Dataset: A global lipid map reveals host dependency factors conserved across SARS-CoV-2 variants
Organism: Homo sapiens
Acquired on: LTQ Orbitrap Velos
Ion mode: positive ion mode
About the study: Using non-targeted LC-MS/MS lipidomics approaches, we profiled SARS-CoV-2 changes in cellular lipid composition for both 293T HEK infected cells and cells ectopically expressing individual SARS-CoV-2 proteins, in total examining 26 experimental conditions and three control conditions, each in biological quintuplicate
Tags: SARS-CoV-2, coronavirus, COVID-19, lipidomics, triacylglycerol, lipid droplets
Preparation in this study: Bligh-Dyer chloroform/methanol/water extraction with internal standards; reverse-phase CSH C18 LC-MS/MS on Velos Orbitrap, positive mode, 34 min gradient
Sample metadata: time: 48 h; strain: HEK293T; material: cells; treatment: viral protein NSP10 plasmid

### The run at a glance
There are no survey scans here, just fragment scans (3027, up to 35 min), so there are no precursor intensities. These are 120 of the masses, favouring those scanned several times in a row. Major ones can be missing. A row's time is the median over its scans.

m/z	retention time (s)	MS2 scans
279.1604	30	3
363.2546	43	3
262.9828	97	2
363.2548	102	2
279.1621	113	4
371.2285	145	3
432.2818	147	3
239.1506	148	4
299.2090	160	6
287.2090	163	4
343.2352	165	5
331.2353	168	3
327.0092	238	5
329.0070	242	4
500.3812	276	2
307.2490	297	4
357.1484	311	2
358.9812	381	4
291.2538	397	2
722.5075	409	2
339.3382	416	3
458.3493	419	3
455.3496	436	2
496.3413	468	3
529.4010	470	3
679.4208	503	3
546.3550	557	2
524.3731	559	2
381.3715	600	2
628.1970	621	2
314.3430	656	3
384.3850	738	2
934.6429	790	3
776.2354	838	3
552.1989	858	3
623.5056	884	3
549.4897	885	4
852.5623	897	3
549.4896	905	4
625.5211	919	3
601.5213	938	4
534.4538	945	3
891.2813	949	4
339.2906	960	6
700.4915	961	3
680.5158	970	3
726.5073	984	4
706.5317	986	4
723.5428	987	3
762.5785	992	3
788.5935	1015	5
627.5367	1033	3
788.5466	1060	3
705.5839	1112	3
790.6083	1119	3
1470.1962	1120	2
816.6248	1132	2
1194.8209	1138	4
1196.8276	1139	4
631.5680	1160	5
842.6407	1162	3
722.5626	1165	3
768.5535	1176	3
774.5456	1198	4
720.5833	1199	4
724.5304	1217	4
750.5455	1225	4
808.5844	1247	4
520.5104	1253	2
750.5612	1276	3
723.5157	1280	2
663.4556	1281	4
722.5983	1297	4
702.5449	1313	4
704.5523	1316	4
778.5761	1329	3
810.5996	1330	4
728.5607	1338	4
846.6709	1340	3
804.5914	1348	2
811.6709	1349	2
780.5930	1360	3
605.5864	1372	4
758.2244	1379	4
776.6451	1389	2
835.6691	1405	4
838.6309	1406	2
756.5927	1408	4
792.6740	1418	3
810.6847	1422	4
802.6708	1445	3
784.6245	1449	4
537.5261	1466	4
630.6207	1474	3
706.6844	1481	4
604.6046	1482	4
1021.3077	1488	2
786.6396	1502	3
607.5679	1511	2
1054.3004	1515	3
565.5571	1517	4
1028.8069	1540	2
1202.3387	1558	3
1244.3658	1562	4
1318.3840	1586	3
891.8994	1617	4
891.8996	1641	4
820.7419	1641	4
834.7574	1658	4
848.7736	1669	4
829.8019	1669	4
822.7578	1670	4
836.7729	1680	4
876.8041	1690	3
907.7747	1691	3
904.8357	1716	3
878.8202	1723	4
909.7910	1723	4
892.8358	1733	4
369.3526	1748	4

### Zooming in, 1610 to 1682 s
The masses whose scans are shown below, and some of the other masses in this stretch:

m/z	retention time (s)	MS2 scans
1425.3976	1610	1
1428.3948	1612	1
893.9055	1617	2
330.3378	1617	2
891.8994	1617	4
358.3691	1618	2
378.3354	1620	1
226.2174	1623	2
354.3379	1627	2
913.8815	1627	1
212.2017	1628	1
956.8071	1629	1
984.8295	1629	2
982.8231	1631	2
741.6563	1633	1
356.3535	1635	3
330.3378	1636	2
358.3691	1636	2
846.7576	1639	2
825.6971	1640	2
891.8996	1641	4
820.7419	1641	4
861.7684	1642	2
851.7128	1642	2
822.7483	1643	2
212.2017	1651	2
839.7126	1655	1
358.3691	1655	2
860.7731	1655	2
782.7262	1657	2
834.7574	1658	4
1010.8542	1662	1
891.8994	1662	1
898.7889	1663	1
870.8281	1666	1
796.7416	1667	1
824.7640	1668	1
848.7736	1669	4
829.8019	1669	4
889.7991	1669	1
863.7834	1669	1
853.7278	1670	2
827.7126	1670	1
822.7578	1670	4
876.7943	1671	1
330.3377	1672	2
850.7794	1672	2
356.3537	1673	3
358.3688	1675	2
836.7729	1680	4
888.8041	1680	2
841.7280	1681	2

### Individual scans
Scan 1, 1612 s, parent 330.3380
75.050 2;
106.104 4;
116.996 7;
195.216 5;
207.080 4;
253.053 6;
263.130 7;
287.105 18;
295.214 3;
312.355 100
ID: Tentative composition C20H44NO2+. Much of the strong signal is not assigned to this ion.

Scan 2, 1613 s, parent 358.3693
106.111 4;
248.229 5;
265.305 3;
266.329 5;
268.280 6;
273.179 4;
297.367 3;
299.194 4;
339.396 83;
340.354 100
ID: Tentative composition C22H48NO2+.

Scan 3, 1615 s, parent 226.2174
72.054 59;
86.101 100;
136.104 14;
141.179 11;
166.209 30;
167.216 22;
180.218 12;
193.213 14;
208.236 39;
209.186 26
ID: Tentative composition C14H28NO+. This scan alone may not settle the call. Much of the strong signal is not assigned to this ion.

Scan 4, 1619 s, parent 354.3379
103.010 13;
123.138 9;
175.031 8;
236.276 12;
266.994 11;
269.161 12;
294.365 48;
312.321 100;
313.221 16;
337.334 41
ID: Tentative composition C22H44NO2+. Much of the strong signal is not assigned to this ion.

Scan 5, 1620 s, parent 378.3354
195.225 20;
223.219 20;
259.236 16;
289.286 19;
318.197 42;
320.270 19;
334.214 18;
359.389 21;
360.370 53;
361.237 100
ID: Ion formula C22H45NNaO2+; adduct and structure open. This ion alone may not settle the call. Much of the strong signal is not assigned to this ion.

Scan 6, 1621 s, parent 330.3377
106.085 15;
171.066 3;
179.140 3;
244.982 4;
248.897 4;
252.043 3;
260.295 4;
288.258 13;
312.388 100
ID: Tentative composition C20H44NO2+. Much of the strong signal is not assigned to this ion.

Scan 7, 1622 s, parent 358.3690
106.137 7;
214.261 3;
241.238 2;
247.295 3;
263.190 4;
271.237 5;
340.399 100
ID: Tentative composition C22H48NO2+. Much of the strong signal is not assigned to this ion.

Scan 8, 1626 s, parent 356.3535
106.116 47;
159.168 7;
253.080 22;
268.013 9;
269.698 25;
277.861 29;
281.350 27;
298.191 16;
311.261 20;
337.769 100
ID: Tentative composition C22H46NO2+. Much of the strong signal is not assigned to this ion.

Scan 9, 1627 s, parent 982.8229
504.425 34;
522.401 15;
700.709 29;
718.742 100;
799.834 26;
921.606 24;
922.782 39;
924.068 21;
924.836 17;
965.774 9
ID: Tentative composition C58H113NO8P+. This ion alone may not settle the call.

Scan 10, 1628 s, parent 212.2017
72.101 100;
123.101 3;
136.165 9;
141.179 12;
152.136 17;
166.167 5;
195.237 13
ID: Tentative composition C13H26NO+. Much of the strong signal is not assigned to this ion.

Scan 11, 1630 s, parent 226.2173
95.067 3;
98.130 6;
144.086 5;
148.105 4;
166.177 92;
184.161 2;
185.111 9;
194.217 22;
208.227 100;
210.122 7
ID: Tentative composition C14H28NO+. This scan alone may not settle the call. Much of the strong signal is not assigned to this ion.

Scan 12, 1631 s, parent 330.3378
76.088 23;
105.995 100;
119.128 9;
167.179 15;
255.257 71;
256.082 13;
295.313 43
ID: Ion formula C20H44NO2+; adduct and structure open. Much of the strong signal is not assigned to this ion.

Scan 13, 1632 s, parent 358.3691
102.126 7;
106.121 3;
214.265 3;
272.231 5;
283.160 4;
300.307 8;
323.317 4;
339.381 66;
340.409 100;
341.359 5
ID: Tentative composition C22H48NO2+. This scan alone may not settle the call. Much of the strong signal is not assigned to this ion.

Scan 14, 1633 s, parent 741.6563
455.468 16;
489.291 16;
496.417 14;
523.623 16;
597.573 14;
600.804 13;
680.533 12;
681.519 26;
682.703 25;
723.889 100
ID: Tentative composition C44H89N2O4S+. This ion alone may not settle the call.

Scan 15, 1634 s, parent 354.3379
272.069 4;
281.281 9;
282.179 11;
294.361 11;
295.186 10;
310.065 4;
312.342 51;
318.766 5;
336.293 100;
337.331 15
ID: Tentative composition C22H44NO2+. Much of the strong signal is not assigned to this ion.

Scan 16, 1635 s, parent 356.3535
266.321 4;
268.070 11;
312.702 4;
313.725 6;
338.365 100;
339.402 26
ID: Ion formula C22H46NO2+; adduct and structure open. This scan alone may not settle the call. Much of the strong signal is not assigned to this ion.

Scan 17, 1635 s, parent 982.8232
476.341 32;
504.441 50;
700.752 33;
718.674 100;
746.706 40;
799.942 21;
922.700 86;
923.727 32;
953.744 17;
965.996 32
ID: Ion formula C58H113NO8P+; adduct and structure open. This ion alone may not settle the call.

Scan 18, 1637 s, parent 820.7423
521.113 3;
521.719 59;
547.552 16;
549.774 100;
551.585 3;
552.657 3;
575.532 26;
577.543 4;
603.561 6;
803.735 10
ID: Tentative composition C51H98NO6+.

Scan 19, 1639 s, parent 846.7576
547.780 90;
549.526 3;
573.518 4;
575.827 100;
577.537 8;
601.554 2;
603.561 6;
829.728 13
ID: Tentative composition C53H100NO6+. This scan alone may not settle the call. Much of the strong signal is not assigned to this ion.

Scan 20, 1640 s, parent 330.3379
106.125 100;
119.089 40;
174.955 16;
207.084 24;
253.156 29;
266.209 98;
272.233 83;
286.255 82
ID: Tentative composition C20H44NO2+. Much of the strong signal is not assigned to this ion.

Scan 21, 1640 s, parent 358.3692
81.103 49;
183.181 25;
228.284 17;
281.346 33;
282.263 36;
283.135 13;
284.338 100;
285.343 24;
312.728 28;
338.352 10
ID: Tentative composition C22H48NO2+. Much of the strong signal is not assigned to this ion.

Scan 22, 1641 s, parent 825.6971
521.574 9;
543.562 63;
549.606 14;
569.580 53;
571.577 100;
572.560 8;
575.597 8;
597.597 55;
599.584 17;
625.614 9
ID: Ion formula C51H94NaO6+; adduct and structure open. This scan alone may not settle the call.

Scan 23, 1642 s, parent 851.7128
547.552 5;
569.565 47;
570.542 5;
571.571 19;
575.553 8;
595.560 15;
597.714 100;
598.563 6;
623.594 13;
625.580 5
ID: Ion formula C53H96NaO6+; adduct and structure open. This scan alone may not settle the call.

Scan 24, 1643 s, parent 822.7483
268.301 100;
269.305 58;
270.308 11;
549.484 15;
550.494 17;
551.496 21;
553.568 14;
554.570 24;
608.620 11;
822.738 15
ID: Tentative composition C51H98NO6+. What was isolated is the M+2 isotope of that ion.

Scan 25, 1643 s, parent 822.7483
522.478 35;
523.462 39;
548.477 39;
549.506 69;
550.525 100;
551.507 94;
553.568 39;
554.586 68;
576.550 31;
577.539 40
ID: Tentative composition C51H98NO6+. What was isolated is the M+2 isotope of that ion.

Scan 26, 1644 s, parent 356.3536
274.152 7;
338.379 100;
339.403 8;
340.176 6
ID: Ion formula C22H46NO2+; adduct and structure open. Much of the strong signal is not assigned to this ion.

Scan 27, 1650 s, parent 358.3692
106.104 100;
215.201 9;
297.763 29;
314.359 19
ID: Ion formula C22H48NO2+; adduct and structure open. Much of the strong signal is not assigned to this ion.

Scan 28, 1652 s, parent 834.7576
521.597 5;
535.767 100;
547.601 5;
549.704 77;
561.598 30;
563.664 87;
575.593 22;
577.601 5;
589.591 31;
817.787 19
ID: Tentative composition C52H100NO6+. Much of the strong signal is not assigned to this ion.

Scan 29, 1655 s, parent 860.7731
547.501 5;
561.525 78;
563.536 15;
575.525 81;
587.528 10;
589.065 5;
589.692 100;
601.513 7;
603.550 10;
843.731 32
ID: Ion formula C54H102NO6+; adduct and structure open. Likely class: Glycerolipids.
Assigned peaks: 561.525: C37H69O3+ | 575.525: C34H71O6+ | 587.528: C35H71O6+

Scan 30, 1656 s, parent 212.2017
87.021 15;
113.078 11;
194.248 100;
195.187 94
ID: Ion formula C13H26NO+; adduct and structure open. Much of the strong signal is not assigned to this ion.

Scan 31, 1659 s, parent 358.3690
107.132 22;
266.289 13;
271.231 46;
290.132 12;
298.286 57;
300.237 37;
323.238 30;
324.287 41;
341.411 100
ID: Ion formula C22H48NO2+; adduct and structure open.

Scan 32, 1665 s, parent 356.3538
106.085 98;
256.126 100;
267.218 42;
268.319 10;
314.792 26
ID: Tentative composition C22H46NO2+. Much of the strong signal is not assigned to this ion.

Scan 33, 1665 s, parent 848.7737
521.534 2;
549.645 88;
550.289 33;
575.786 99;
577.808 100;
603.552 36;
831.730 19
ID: Tentative composition C53H102NO6+. Much of the strong signal is not assigned to this ion.

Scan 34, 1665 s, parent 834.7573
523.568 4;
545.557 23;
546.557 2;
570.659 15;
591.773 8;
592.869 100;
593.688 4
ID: Tentative composition C52H100NO6+. This scan alone may not settle the call. Much of the strong signal is not assigned to this ion.

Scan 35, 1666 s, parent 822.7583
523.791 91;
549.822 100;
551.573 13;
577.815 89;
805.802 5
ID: Tentative composition C51H100NO6+. This scan alone may not settle the call. Much of the strong signal is not assigned to this ion.

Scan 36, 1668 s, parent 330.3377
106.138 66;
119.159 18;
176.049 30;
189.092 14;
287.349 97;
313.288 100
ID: Tentative composition C20H44NO2+. Much of the strong signal is not assigned to this ion.

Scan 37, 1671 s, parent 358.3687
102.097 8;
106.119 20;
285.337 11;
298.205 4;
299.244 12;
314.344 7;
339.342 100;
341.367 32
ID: Tentative composition C22H48NO2+.

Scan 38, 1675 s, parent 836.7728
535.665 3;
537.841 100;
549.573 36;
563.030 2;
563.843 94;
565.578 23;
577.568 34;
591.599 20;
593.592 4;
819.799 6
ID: Ion formula C52H102NO6+; adduct and structure open. This scan alone may not settle the call. Much of the strong signal is not assigned to this ion.

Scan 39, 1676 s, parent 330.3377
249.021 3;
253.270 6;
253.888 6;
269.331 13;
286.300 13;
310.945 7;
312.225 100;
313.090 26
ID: Tentative composition C20H44NO2+. Much of the strong signal is not assigned to this ion.

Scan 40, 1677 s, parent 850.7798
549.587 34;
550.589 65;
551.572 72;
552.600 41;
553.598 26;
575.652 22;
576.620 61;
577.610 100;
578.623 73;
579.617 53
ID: Tentative composition C53H102NO6+. What was isolated is the M+2 isotope of that ion.

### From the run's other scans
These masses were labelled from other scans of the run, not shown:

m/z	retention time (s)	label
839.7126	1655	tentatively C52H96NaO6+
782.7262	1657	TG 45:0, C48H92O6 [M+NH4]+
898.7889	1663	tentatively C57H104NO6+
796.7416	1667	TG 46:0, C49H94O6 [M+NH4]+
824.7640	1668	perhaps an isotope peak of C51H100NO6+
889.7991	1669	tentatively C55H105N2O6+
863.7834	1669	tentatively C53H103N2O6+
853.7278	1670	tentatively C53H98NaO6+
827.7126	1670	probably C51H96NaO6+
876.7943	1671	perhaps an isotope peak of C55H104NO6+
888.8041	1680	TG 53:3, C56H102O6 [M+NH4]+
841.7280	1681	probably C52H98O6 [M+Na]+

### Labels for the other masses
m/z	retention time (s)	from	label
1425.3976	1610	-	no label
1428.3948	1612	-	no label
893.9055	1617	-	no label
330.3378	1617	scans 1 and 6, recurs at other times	tentatively C20H44NO2+ (the spectrum may be mixed) (perhaps background, or a peak's tail)
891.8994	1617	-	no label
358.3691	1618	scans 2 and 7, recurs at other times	tentatively C22H48NO2+ (perhaps background, or a peak's tail)
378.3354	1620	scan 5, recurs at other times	probably C22H45NNaO2+ (the spectrum may be mixed) (perhaps background, or a peak's tail)
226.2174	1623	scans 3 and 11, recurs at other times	tentatively C14H28NO+ (the spectrum may be mixed) (perhaps background, or a peak's tail)
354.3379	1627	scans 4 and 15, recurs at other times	tentatively C22H44NO2+ (the spectrum may be mixed) (perhaps background, or a peak's tail)
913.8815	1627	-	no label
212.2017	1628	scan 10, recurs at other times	tentatively C13H26NO+ (the spectrum may be mixed) (perhaps background, or a peak's tail)
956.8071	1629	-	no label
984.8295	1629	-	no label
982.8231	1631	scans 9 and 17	tentatively C58H113NO8P+
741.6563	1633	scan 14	tentatively C44H89N2O4S+
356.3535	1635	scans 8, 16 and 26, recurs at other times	tentatively C22H46NO2+ (the spectrum may be mixed) (perhaps background, or a peak's tail)
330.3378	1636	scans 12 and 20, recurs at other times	probably C20H44NO2+ (the spectrum may be mixed) (perhaps background, or a peak's tail)
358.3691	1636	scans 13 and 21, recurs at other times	tentatively C22H48NO2+ (the spectrum may be mixed) (perhaps background, or a peak's tail)
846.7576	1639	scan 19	tentatively C53H100NO6+ (the spectrum may be mixed)
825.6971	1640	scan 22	probably C51H94NaO6+
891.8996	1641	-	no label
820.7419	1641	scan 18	tentatively C51H98NO6+
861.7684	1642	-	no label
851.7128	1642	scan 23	probably C53H96NaO6+
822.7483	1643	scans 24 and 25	perhaps an isotope peak of C51H98NO6+
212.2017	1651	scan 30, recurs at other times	probably C13H26NO+ (the spectrum may be mixed) (perhaps background, or a peak's tail)
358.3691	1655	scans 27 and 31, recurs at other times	probably C22H48NO2+ (the spectrum may be mixed) (perhaps background, or a peak's tail)
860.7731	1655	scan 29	C54H102NO6+
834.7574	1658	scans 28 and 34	tentatively C52H100NO6+ (the spectrum may be mixed)
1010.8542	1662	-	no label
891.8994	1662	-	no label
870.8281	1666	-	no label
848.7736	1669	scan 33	tentatively C53H102NO6+ (the spectrum may be mixed)
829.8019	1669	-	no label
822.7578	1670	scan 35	tentatively C51H100NO6+ (the spectrum may be mixed)
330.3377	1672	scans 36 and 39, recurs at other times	tentatively C20H44NO2+ (the spectrum may be mixed) (perhaps background, or a peak's tail)
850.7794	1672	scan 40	perhaps an isotope peak of C53H102NO6+
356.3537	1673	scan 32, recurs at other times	tentatively C22H46NO2+ (the spectrum may be mixed) (perhaps background, or a peak's tail)
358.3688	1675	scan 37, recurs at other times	tentatively C22H48NO2+ (perhaps background, or a peak's tail)
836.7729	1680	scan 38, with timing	probably [M+NH4]+ of the molecule that gives 841.7280 (C52H98O6)

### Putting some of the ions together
- At 1681 s, 2 masses probably come from one molecule, C52H98O6: 841.7280 [M+Na]+ and 836.7729 [M+NH4]+.